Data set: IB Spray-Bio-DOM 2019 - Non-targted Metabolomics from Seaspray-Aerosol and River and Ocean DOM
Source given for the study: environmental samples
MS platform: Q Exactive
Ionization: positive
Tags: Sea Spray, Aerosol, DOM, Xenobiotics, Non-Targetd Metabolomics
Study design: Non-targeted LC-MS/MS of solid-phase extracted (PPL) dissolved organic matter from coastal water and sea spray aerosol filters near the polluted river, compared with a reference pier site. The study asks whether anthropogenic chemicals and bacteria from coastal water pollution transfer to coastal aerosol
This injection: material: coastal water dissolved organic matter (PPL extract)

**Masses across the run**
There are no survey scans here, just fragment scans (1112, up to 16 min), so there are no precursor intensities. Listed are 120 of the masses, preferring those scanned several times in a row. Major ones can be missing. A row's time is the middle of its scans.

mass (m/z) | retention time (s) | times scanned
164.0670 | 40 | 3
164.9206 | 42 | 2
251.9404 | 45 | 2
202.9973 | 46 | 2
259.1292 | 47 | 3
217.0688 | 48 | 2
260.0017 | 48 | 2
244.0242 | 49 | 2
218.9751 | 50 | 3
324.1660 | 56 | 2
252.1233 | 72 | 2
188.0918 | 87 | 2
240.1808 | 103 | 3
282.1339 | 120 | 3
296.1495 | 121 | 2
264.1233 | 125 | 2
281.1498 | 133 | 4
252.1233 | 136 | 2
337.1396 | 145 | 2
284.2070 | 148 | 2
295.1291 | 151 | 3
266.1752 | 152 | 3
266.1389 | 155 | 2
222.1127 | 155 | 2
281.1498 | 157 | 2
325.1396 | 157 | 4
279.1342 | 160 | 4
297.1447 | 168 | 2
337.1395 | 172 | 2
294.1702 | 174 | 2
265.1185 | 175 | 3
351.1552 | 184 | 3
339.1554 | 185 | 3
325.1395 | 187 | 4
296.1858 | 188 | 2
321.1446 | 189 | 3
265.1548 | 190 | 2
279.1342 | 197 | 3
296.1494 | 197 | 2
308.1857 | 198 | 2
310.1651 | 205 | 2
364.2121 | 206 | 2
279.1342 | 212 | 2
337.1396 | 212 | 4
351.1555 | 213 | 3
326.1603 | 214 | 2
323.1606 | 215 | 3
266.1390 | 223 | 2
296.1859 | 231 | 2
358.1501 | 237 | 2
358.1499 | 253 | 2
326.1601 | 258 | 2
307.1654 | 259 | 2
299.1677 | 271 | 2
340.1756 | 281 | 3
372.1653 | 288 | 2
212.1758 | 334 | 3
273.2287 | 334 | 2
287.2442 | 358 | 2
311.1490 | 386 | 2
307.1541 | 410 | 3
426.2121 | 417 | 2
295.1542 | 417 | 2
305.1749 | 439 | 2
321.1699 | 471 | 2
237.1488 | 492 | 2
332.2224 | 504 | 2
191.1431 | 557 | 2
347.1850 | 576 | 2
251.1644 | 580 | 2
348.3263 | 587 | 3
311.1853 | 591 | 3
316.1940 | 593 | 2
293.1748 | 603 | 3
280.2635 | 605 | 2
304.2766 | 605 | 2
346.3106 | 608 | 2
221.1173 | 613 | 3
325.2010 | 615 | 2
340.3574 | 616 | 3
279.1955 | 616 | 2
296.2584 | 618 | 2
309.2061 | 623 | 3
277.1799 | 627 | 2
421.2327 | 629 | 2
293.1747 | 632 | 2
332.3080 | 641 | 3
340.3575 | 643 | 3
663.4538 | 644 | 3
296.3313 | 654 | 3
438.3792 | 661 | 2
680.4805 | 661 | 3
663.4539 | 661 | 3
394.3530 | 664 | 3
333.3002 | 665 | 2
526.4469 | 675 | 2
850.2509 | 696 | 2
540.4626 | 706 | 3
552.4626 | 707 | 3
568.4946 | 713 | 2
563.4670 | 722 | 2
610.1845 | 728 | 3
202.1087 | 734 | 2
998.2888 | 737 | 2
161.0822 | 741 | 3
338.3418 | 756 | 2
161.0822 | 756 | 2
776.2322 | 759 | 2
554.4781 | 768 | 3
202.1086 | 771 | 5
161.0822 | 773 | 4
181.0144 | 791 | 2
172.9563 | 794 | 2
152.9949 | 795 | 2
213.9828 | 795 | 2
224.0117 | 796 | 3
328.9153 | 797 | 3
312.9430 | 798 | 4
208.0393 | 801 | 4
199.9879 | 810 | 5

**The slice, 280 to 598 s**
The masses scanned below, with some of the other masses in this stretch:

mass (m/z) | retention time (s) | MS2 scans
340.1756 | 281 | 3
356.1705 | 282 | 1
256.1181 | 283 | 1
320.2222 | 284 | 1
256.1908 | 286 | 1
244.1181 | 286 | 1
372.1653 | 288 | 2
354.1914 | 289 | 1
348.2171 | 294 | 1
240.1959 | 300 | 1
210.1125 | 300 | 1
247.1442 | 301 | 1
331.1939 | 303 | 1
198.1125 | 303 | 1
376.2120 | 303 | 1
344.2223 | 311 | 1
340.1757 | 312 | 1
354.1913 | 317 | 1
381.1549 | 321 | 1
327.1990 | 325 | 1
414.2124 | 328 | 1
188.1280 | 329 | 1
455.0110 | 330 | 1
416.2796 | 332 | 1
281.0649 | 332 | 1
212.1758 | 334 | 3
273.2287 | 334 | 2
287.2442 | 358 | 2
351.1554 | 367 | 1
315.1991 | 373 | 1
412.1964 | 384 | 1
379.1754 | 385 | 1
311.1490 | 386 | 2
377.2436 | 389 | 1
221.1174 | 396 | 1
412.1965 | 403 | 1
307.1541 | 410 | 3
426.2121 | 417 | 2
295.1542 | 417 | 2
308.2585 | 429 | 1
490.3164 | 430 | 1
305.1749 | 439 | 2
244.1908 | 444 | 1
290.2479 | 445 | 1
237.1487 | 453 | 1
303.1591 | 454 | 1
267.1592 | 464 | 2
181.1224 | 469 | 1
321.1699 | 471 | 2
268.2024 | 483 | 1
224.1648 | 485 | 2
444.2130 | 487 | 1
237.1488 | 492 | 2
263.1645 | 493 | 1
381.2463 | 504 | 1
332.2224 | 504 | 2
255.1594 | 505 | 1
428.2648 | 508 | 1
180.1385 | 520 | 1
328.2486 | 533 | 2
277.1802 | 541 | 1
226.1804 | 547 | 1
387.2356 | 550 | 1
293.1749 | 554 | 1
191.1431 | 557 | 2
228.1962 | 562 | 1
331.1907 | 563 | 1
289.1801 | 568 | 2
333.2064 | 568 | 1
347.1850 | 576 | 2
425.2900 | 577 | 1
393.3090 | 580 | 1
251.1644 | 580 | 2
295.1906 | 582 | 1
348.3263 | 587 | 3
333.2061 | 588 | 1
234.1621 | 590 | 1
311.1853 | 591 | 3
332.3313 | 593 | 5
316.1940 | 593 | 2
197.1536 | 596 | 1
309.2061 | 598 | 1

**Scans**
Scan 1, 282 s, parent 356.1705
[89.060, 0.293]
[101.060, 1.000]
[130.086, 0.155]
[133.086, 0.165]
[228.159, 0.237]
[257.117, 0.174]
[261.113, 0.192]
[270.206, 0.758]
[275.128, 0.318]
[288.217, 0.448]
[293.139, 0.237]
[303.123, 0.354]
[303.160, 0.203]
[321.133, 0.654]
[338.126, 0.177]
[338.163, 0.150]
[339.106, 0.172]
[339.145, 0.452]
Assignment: The ion is C17H26NO7+. Estimated probability 1.00.
Peak assignments:
  321.133 C17H21O6+ (loss of H2O + NH3)
  303.123 C17H19O5+ (loss of 2 H2O + NH3)
  293.139 C16H21O5+ (loss of CH5NO2)
  275.128 C16H19O4+
  261.113 C15H17O4+
  257.117 C16H17O3+
  228.159 C12H22NO3+ (loss of C5H4O4)
  133.086 C6H13O3+
  101.060 C5H9O2+
  89.060 C4H9O2+

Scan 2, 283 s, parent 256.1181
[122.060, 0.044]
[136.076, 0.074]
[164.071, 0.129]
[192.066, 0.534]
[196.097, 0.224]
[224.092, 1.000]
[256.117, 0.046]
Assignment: The ion is C12H18NO5+. Estimated probability 1.00.
Peak assignments:
  256.117 precursor
  224.092 C11H14NO4+ (loss of CH4O)
  196.097 C10H14NO3+ (loss of C2H4O2)
  192.066 C10H10NO3+
  164.071 C9H10NO2+ (loss of C3H8O3)
  136.076 C8H10NO+ (loss of C4H8O4)
  122.060 C7H8NO+ (loss of C5H10O4)

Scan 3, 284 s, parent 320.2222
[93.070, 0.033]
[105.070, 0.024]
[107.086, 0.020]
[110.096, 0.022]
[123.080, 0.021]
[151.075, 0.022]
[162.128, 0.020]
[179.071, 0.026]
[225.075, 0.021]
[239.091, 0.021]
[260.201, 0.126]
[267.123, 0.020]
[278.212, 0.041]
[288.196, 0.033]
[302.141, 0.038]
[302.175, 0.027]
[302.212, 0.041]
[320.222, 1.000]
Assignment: The ion is C19H30NO3+. Estimated probability 0.98.
Peak assignments:
  320.222 precursor
  302.212 C19H28NO2+ (loss of H2O)
  288.196 C18H26NO2+ (loss of CH4O)
  278.212 C17H28NO2+ (loss of C2H2O)
  260.201 C17H26NO+ (loss of C2H4O2)
  179.071 C10H11O3+ (loss of C9H19N)
  162.128 C11H16N+ (loss of C8H14O3)
  151.075 C9H11O2+ (loss of C10H19NO)
  123.080 C8H11O+ (loss of C11H19NO2)
  110.096 C7H12N+
  107.086 C8H11+
  105.070 C8H9+
  93.070 C7H9+

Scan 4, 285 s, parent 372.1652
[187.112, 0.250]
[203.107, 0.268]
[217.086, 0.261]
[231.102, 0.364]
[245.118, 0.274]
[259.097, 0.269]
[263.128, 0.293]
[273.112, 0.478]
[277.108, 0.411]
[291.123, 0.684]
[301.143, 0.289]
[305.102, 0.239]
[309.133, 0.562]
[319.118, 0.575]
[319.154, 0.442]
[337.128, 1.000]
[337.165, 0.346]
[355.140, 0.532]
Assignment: Likely formula C17H22O8 ([M+NH4]+, ion C17H26NO8+). Estimated probability 0.95.
Peak assignments:
  355.140 C17H23O8+ (loss of NH3)
  337.128 C17H21O7+ (loss of H2O + NH3)
  319.118 C17H19O6+ (loss of 2 H2O + NH3)
  309.133 C16H21O6+ (loss of CH5NO2)
  305.102 C16H17O6+
  291.123 C16H19O5+
  277.108 C15H17O5+
  273.112 C16H17O4+
  263.128 C15H19O4+ (loss of C2H7NO4)
  259.097 C15H15O4+
  245.118 C15H17O3+
  231.102 C14H15O3+
  203.107 C13H15O2+ (loss of C4H11NO6)
  187.112 C13H15O+ (loss of C4H11NO7)

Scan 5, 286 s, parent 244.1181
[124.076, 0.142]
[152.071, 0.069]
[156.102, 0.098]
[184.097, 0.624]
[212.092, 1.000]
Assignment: The ion is C11H18NO5+. Estimated probability 1.00. Class: Carboxylic acids and derivatives.
Peak assignments:
  212.092 C10H14NO4+ (loss of CH4O)
  184.097 C9H14NO3+ (loss of C2H4O2)
  156.102 C8H14NO2+ (loss of C3H4O3)
  152.071 C8H10NO2+ (loss of C3H8O3)
  124.076 C7H10NO+ (loss of C4H8O4)

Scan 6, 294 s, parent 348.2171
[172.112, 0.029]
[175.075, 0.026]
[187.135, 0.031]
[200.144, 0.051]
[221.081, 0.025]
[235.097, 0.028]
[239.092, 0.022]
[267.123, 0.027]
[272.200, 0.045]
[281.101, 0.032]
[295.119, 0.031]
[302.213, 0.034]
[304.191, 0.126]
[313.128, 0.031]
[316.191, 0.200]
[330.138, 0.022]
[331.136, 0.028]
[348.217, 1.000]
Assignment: The ion is C20H30NO4+. Estimated probability 0.99.
Peak assignments:
  348.217 precursor
  316.191 C19H26NO3+ (loss of CH4O)
  304.191 C18H26NO3+ (loss of C2H4O)
  235.097 C13H15O4+ (loss of C7H15N)
  221.081 C12H13O4+ (loss of C8H17N)
  200.144 C14H18N+ (loss of C6H12O4)
  187.135 C13H17N+•
  175.075 C11H11O2+ (loss of C9H19NO2)
  172.112 C12H14N+ (loss of C8H16O4)

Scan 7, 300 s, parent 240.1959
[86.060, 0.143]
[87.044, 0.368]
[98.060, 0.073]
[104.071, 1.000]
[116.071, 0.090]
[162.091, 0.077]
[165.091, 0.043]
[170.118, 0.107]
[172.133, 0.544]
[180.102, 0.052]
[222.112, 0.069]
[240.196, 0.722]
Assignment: Likely formula C14H25NO2 ([M+H]+, ion C14H26NO2+). Estimated probability 0.92.
Peak assignments:
  240.196 precursor
  172.133 C9H18NO2+ (loss of C5H8)
  170.118 C9H16NO2+ (loss of C5H10)
  116.071 C5H10NO2+ (loss of C9H16)
  104.071 C4H10NO2+ (loss of C10H16)
  98.060 C5H8NO+ (loss of C9H18O)
  87.044 C4H7O2+ (loss of C10H19N)
  86.060 C4H8NO+ (loss of C10H18O)
Possible structures for C14H25NO2 [M+H]+ (probability):
  CC(C)=CCN(CC=C(C)C)CCCC(=O)O (in silico): 0.11
  something else: 0.89

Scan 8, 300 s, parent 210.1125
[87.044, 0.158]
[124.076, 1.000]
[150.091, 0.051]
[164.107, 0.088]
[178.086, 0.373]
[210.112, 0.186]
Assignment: Likely formula C11H15NO3 ([M+H]+, ion C11H16NO3+). Estimated probability 0.97.
Peak assignments:
  210.112 precursor
  178.086 C10H12NO2+ (loss of CH4O)
  164.107 C10H14NO+ (loss of CH2O2)
  150.091 C9H12NO+ (loss of C2H4O2)
  124.076 C7H10NO+ (loss of C4H6O2)
  87.044 C4H7O2+ (loss of C7H9NO)

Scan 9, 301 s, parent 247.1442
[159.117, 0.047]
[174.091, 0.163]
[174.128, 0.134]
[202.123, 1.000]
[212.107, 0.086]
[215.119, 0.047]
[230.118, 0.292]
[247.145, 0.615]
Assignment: The ion is C14H19N2O2+. Estimated probability 1.00.
Peak assignments:
  247.145 precursor
  230.118 C14H16NO2+ (loss of NH3)
  215.119 C13H15N2O+ (loss of CH4O)
  212.107 C14H14NO+ (loss of H2O + NH3)
  202.123 C13H16NO+ (loss of CH3NO)
  174.128 C12H16N+ (loss of C2H3NO2)
  174.091 C11H12NO+ (loss of C3H7NO)
  159.117 C12H15+ (loss of C2H4N2O2)

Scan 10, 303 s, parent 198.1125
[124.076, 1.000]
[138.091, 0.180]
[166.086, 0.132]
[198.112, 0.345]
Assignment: Likely formula C10H15NO3 ([M+H]+, ion C10H16NO3+). Estimated probability 0.73.
Peak assignments:
  198.112 precursor
  166.086 C9H12NO2+ (loss of CH4O)
  138.091 C8H12NO+ (loss of C2H4O2)
  124.076 C7H10NO+ (loss of C3H6O2)

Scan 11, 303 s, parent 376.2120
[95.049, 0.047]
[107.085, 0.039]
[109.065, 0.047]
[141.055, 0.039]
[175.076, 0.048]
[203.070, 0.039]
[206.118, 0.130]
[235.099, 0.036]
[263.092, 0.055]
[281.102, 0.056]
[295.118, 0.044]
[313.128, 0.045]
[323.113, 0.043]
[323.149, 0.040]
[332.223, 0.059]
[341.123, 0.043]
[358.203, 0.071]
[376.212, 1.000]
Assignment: The ion is C21H30NO5+. Estimated probability 0.90.
Peak assignments:
  376.212 precursor
  332.223 C20H30NO3+ (loss of CO2)
  263.092 C14H15O5+ (loss of C7H15N)
  206.118 C12H16NO2+ (loss of C9H14O3)
  203.070 C12H11O3+ (loss of C9H19NO2)
  175.076 C11H11O2+
  141.055 C7H9O3+
  109.065 C7H9O+
  107.085 C8H11+
  95.049 C6H7O+

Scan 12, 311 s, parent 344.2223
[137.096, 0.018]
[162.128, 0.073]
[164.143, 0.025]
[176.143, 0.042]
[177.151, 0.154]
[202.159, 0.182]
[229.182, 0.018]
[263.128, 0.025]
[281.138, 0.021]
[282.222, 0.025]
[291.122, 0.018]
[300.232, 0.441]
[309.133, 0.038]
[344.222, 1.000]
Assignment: The ion is C21H30NO3+. Estimated probability 0.94.
Peak assignments:
  344.222 precursor
  300.232 C20H30NO+ (loss of CO2)
  282.222 C20H28N+ (loss of CH2O3)
  202.159 C14H20N+ (loss of C7H10O3)
  177.151 C12H19N+•
  176.143 C12H18N+ (loss of C9H12O3)
  164.143 C11H18N+ (loss of C10H12O3)
  162.128 C11H16N+ (loss of C10H14O3)
  137.096 C9H13O+

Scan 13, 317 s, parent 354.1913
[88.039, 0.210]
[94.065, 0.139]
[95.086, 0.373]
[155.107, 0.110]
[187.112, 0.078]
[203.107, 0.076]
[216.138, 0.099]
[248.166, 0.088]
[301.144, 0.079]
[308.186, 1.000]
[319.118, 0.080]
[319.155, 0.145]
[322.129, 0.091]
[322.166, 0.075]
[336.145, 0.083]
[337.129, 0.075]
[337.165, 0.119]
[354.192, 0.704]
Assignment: The ion is C18H28NO6+. Estimated probability 1.00. Class: Carboxylic acids and derivatives.
Peak assignments:
  354.192 precursor
  337.165 C18H25O6+ (loss of NH3)
  322.166 C17H24NO5+ (loss of CH4O)
  319.155 C18H23O5+ (loss of H2O + NH3)
  308.186 C17H26NO4+ (loss of CH2O2)
  301.144 C18H21O4+ (loss of 2 H2O + NH3)
  216.138 C14H18NO+ (loss of C4H10O5)
  203.107 C13H15O2+ (loss of C5H13NO4)
  187.112 C13H15O+ (loss of C5H13NO5)
  155.107 C9H15O2+ (loss of C9H13NO4)
  95.086 C7H11+
  94.065 C6H8N+
  88.039 C3H6NO2+

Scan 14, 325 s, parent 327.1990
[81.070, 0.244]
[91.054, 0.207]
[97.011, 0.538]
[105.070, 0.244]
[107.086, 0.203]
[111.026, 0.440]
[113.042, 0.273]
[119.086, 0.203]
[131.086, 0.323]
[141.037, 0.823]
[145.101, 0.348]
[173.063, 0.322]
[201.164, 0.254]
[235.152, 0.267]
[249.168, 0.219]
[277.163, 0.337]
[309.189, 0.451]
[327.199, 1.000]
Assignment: The ion is C18H31O3S+. Estimated probability 0.95.
Peak assignments:
  327.199 precursor
  309.189 C18H29O2S+ (loss of H2O)
  277.163 C17H25OS+
  249.168 C16H25S+ (loss of C2H6O3)
  235.152 C15H23S+ (loss of C3H8O3)
  201.164 C15H21+
  173.063 C8H13O2S+ (loss of C10H18O)
  145.101 C11H13+
  141.037 C7H9OS+ (loss of C11H22O2)
  131.086 C10H11+
  119.086 C9H11+
  113.042 C6H9S+
  111.026 C6H7S+
  107.086 C8H11+
  105.070 C8H9+
  97.011 C5H5S+
  91.054 C7H7+
  81.070 C6H9+

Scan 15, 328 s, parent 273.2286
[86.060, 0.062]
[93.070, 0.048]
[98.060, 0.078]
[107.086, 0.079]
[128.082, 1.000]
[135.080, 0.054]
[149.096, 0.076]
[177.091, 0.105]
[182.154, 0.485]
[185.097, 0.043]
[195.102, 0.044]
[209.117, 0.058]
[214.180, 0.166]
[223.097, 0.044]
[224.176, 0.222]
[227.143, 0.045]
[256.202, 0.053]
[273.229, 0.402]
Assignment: Likely formula C13H28N4O2 ([M+H]+, ion C13H29N4O2+). Estimated probability 0.91.
Peak assignments:
  273.229 precursor
  256.202 C13H26N3O2+ (loss of NH3)
  224.176 C12H22N3O+
  214.180 C12H24NO2+ (loss of CH5N3)
  182.154 C11H20NO+ (loss of C2H9N3O)
  149.096 C10H13O+
  135.080 C9H11O+
  128.082 C5H10N3O+ (loss of C8H19NO)
  107.086 C8H11+
  98.060 C5H8NO+ (loss of C8H21N3O)
  93.070 C7H9+
  86.060 C4H8NO+ (loss of C9H21N3O)
Possible structures for C13H28N4O2 [M+H]+ (probability):
  3-carbamimidamido-N-(2-methoxyheptyl)-2-methylpropanamide, CCCCCC(CNC(=O)C(C)CNC(=N)N)OC: 0.20
  CCCCCC(CNC(=O)C(C)CNC=NN)OC: 0.17
  something else: 0.63

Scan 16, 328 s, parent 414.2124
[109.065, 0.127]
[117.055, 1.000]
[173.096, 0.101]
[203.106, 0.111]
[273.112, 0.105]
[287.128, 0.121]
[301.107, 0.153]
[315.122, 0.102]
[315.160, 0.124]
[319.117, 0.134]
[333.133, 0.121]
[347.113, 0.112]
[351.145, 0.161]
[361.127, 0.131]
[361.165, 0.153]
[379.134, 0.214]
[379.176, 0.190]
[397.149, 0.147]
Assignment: Likely formula C20H28O8 ([M+NH4]+, ion C20H32NO8+). Estimated probability 0.93.
Peak assignments:
  379.176 C20H27O7+ (loss of H2O + NH3)
  361.165 C20H25O6+ (loss of 2 H2O + NH3)
  351.145 C18H23O7+
  333.133 C18H21O6+
  319.117 C17H19O6+
  315.160 C19H23O4+
  315.122 C18H19O5+
  301.107 C17H17O5+
  287.128 C17H19O4+
  203.106 C13H15O2+
  173.096 C12H13O+
  117.055 C5H9O3+
  109.065 C7H9O+

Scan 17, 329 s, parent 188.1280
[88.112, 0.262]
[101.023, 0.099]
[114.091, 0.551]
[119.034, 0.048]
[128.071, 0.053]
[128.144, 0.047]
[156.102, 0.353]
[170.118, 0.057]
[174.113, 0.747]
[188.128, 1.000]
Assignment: Likely formula C9H17NO3 ([M+H]+, ion C9H18NO3+). Estimated probability 0.93.
Peak assignments:
  188.128 precursor
  174.113 C8H16NO3+ (loss of CH2)
  170.118 C9H16NO2+ (loss of H2O)
  156.102 C8H14NO2+ (loss of CH4O)
  128.071 C6H10NO2+ (loss of C3H8O)
  114.091 C6H12NO+ (loss of C3H6O2)
  101.023 C4H5O3+ (loss of C5H13N)
  88.112 C5H14N+ (loss of C4H4O3)
Possible structures for C9H17NO3 [M+H]+ (probability):
  methyl 3-(3-methylbutylamino)-3-oxopropanoate, COC(=O)CC(=O)NCCC(C)C: 0.11
  something else: 0.89

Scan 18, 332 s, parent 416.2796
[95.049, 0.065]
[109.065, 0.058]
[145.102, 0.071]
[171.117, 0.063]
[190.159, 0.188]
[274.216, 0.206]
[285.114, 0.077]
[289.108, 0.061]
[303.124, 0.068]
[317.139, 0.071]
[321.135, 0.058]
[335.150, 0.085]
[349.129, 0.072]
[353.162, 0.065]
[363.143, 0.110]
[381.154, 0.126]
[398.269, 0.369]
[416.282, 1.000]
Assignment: The ion is C25H38NO4+. Estimated probability 0.99.
Peak assignments:
  416.282 precursor
  398.269 C25H36NO3+ (loss of H2O)
  274.216 C18H28NO+ (loss of C7H10O3)
  190.159 C13H20N+
  171.117 C13H15+
  145.102 C11H13+
  109.065 C7H9O+
  95.049 C6H7O+

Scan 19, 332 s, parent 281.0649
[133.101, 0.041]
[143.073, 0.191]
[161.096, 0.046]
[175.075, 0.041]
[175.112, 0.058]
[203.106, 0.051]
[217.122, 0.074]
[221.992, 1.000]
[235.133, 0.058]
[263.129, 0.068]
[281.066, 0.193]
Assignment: The ion is C13H18BrN2+. Estimated probability 0.99.
Peak assignments:
  281.066 precursor
  221.992 C10H9BrN+ (loss of C3H9N)
  143.073 C10H9N+•
  133.101 C10H13+ (loss of C3H5BrN2)
Possible structures for C13H18BrN2 [M]+ (probability):
  2-(5-bromo-1H-indol-3-yl)ethyl-trimethylazanium, C[N+](C)(C)CCc1c[nH]c2ccc(Br)cc12: 0.07
  C[N+](C)(C)CCc1c[nH]c2cc(Br)ccc12 (in silico): 0.06
  something else: 0.87

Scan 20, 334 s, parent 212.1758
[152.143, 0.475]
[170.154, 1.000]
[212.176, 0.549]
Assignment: Likely formula C11H21N3O ([M+H]+, ion C11H22N3O+). Estimated probability 0.82.
Peak assignments:
  212.176 precursor
  170.154 C10H20NO+ (loss of CH2N2)
  152.143 C10H18N+ (loss of CH4N2O)

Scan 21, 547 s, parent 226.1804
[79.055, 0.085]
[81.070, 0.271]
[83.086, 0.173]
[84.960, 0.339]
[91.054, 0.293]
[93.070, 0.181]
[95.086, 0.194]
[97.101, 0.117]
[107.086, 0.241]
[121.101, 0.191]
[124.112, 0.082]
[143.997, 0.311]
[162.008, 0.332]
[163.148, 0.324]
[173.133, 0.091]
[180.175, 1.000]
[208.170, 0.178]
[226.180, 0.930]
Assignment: Best ion formula, uncertain: C13H24NO2+. Estimated probability 0.80.
Peak assignments:
  226.180 precursor
  208.170 C13H22NO+ (loss of H2O)
  180.175 C12H22N+ (loss of CH2O2)
  173.133 C13H17+ (loss of 2 H2O + NH3)
  163.148 C12H19+ (loss of CH5NO2)
  124.112 C8H14N+ (loss of C5H10O2)
  121.101 C9H13+ (loss of C4H11NO2)
  107.086 C8H11+ (loss of C5H13NO2)
  97.101 C7H13+ (loss of C6H11NO2)
  95.086 C7H11+ (loss of C6H13NO2)
  93.070 C7H9+ (loss of C6H15NO2)
  91.054 C7H7+
  83.086 C6H11+ (loss of C7H13NO2)
  81.070 C6H9+ (loss of C7H15NO2)
  79.055 C6H7+ (loss of C7H17NO2)

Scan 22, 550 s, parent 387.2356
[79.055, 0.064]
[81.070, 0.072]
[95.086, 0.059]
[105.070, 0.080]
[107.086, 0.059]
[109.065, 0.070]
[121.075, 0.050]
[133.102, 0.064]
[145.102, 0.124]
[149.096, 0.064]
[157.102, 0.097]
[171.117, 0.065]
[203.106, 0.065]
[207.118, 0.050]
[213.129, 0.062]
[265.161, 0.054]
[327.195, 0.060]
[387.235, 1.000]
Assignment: Best ion formula, uncertain: C18H36NaO7+. This ion alone may not settle the call. Estimated probability 0.73.
Peak assignments:
  387.235 precursor
  203.106 C13H15O2+
  171.117 C13H15+
  157.102 C12H13+
  149.096 C10H13O+
  145.102 C11H13+
  133.102 C10H13+
  109.065 C7H9O+
  107.086 C8H11+
  105.070 C8H9+
  95.086 C7H11+
  81.070 C6H9+
  79.055 C6H7+

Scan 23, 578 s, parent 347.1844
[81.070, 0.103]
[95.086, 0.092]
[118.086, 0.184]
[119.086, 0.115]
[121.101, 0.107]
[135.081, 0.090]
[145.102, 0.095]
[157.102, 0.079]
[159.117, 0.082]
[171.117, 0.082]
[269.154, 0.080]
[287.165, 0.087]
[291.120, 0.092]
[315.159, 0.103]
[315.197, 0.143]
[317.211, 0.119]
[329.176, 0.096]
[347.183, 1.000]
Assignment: Losses from the precursor: CH4O to 315.159. By mass alone: 171.117 C13H15+, 159.117 C12H15+, 157.102 C12H13+, 145.102 C11H13+, 135.081 C9H11O+, 121.101 C9H13+, 119.086 C9H11+, 118.086 C5H12NO2+, 95.086 C7H11+, 81.070 C6H9+. No formula scored well. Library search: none.

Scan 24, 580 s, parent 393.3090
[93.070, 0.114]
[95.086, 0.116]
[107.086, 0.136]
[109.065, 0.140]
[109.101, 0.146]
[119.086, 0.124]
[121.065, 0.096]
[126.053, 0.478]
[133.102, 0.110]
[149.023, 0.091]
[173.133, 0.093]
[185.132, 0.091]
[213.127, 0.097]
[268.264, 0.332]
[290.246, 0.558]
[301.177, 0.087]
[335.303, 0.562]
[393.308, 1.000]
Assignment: [M+Na]+ of C21H42N2O3; a weak lead is Myristamidopropyl betaine, CCCCCCCCCCCCCC(=O)NCCC[N+](C)(C)CC(=O)[O-] or something close to it. Estimated probability 0.63. Class: Carboxylic acids and derivatives.
Peak assignments:
  393.308 precursor
  335.303 C19H40N2NaO+ (loss of C2H2O2)
  290.246 C17H33NNaO+ (loss of C4H9NO2)
  268.264 C17H34NO+ (loss of C4H8NNaO2)
  185.132 C14H17+
  173.133 C13H17+
  133.102 C10H13+
  126.053 C4H9NNaO2+
  121.065 C8H9O+
  119.086 C9H11+
  109.101 C8H13+
  109.065 C7H9O+
  107.086 C8H11+
  95.086 C7H11+
  93.070 C7H9+

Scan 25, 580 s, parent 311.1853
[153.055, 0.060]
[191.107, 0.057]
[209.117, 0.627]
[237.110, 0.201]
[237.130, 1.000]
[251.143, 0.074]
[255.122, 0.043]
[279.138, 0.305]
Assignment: Best ion formula, uncertain: C17H27O5+. A better scan would help confirm this. Much of the strong signal is not assigned to this ion.

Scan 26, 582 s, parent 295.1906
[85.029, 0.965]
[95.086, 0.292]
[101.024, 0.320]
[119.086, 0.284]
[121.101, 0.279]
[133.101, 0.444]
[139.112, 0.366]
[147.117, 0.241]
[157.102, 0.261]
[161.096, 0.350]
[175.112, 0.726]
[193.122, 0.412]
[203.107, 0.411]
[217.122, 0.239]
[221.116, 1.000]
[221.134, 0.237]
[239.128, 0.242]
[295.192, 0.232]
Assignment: Likely formula C17H26O4 ([M+H]+, ion C17H27O4+). Estimated probability 0.80.
Peak assignments:
  295.192 precursor
  239.128 C13H19O4+ (loss of C4H8)
  217.122 C14H17O2+
  193.122 C12H17O2+ (loss of C5H10O2)
  175.112 C12H15O+ (loss of C5H12O3)
  161.096 C11H13O+ (loss of C6H14O3)
  157.102 C12H13+
  147.117 C11H15+ (loss of C6H12O4)
  139.112 C9H15O+ (loss of C8H12O3)
  133.101 C10H13+ (loss of C7H14O4)
  121.101 C9H13+ (loss of C8H14O4)
  119.086 C9H11+ (loss of C8H16O4)
  101.024 C4H5O3+ (loss of C13H22O)
  95.086 C7H11+
  85.029 C4H5O2+

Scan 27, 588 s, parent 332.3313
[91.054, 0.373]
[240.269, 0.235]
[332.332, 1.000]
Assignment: [M]+ of C23H42N: Benzyl-dimethyl-tetradecylammonium, CCCCCCCCCCCCCC[N+](C)(C)Cc1ccccc1, or an isomer much like it. Estimated probability 0.97. Class: Benzene and substituted derivatives.
Peak assignments:
  332.332 precursor
  240.269 C16H34N+ (loss of C7H8)
  91.054 C7H7+

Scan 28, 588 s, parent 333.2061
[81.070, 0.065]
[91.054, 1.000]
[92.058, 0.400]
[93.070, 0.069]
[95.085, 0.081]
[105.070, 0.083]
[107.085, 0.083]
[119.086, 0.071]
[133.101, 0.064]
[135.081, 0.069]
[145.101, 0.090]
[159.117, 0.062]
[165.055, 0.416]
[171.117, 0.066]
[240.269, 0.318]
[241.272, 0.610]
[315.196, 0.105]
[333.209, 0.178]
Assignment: Likely formula C20H28O4 ([M+H]+, ion C20H29O4+). Estimated probability 0.83.
Peak assignments:
  333.209 precursor
  315.196 C20H27O3+ (loss of H2O)
  171.117 C13H15+ (loss of C7H14O4)
  165.055 C9H9O3+ (loss of C11H20O)
  159.117 C12H15+ (loss of C8H14O4)
  145.101 C11H13+ (loss of C9H16O4)
  135.081 C9H11O+ (loss of C11H18O3)
  133.101 C10H13+
  119.086 C9H11+
  107.085 C8H11+
  105.070 C8H9+
  95.085 C7H11+
  93.070 C7H9+
  91.054 C7H7+
  81.070 C6H9+

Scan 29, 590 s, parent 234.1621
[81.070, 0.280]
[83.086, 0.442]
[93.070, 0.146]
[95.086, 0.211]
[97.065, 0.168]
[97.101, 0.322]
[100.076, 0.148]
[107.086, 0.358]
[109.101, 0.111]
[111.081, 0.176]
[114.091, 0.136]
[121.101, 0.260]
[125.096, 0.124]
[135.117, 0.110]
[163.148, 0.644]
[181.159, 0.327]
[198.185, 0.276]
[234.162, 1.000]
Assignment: Best ion formula, uncertain: C12H25ClNO+. Estimated probability 0.79.
Peak assignments:
  234.162 precursor
  198.185 C12H24NO+ (loss of HCl)
  125.096 C8H13O+
  121.101 C9H13+
  114.091 C6H12NO+ (loss of C6H13Cl)
  111.081 C7H11O+
  109.101 C8H13+
  107.086 C8H11+
  100.076 C5H10NO+ (loss of C7H15Cl)
  97.101 C7H13+ (loss of C5H12ClNO)
  97.065 C6H9O+
  95.086 C7H11+
  93.070 C7H9+
  83.086 C6H11+ (loss of C6H14ClNO)
  81.070 C6H9+

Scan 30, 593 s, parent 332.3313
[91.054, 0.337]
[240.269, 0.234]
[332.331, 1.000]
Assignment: [M]+ of C23H42N: Benzyl-dimethyl-tetradecylammonium, CCCCCCCCCCCCCC[N+](C)(C)Cc1ccccc1, or an isomer much like it. Estimated probability 0.97. Class: Benzene and substituted derivatives.
Peak assignments:
  332.331 precursor
  240.269 C16H34N+ (loss of C7H8)
  91.054 C7H7+

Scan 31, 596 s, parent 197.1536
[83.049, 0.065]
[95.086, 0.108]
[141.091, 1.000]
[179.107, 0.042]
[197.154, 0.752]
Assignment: Likely formula C12H20O2 ([M+H]+, ion C12H21O2+). Estimated probability 0.88.
Peak assignments:
  197.154 precursor
  141.091 C8H13O2+ (loss of C4H8)
  95.086 C7H11+ (loss of C5H10O2)
  83.049 C5H7O+ (loss of C7H14O)

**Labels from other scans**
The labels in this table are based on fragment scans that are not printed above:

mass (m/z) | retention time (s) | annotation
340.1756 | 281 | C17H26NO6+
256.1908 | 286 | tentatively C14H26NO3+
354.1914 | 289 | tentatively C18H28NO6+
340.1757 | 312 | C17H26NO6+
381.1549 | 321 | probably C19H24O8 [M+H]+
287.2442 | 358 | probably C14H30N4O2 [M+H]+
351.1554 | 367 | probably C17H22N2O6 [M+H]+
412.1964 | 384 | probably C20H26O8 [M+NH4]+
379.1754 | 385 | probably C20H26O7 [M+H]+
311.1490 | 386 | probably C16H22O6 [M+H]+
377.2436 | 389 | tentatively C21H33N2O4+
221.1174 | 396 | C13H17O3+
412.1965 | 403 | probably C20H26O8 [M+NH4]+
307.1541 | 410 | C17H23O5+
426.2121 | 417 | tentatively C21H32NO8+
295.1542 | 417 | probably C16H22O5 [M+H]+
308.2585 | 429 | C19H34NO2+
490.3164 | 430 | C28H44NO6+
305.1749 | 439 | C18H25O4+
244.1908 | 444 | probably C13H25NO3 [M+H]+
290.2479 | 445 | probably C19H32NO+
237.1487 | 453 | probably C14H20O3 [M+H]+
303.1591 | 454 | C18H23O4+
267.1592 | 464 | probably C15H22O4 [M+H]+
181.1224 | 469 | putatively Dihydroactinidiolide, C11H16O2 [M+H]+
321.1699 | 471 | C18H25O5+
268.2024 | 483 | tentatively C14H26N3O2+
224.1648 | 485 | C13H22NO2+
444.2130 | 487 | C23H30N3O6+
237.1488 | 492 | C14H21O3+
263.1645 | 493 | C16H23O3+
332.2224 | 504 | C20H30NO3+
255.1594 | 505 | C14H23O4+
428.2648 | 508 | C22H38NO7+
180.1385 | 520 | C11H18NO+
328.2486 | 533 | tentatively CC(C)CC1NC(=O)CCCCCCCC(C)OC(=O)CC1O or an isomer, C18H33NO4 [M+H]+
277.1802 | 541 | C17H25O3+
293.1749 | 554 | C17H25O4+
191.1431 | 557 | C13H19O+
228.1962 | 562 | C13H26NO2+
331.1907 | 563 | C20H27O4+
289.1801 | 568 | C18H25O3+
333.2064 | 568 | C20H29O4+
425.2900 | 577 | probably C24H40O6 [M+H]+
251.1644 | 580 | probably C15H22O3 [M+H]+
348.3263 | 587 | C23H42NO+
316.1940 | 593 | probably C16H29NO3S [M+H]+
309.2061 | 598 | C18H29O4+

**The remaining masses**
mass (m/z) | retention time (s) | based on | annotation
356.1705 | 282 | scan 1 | C17H26NO7+
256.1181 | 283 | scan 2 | C12H18NO5+
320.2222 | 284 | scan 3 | C19H30NO3+
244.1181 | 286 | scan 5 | C11H18NO5+
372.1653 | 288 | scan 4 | probably C17H22O8 [M+NH4]+
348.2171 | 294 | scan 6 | C20H30NO4+
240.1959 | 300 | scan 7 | probably C14H25NO2 [M+H]+
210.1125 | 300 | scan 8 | probably C11H15NO3 [M+H]+
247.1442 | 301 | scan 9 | C14H19N2O2+
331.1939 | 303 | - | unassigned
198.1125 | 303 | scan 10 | probably C10H15NO3 [M+H]+
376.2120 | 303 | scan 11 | C21H30NO5+
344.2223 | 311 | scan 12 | C21H30NO3+
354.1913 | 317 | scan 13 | C18H28NO6+
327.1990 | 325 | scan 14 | C18H31O3S+
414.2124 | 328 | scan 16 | probably C20H28O8 [M+NH4]+
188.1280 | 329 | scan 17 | probably C9H17NO3 [M+H]+
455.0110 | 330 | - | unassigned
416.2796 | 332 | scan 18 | C25H38NO4+
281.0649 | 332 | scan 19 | C13H18BrN2+
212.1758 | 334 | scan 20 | probably C11H21N3O [M+H]+
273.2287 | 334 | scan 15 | probably C13H28N4O2 [M+H]+
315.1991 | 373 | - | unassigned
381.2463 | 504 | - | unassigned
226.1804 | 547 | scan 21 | tentatively C13H24NO2+
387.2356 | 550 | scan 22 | tentatively C18H36NaO7+
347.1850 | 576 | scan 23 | unassigned
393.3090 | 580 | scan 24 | tentatively Myristamidopropyl betaine or an isomer, C21H42N2O3 [M+Na]+, usually a lab contaminant
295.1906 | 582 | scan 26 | probably C17H26O4 [M+H]+
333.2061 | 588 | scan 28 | probably C20H28O4 [M+H]+
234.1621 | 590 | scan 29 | tentatively C12H25ClNO+
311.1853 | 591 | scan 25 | tentatively C17H27O5+ (the spectrum may be mixed)
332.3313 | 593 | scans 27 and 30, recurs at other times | Benzyl-dimethyl-tetradecylammonium or an isomer, C23H42N [M]+, usually a lab contaminant (perhaps background, or a peak's tail)
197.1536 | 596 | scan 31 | probably C12H20O2 [M+H]+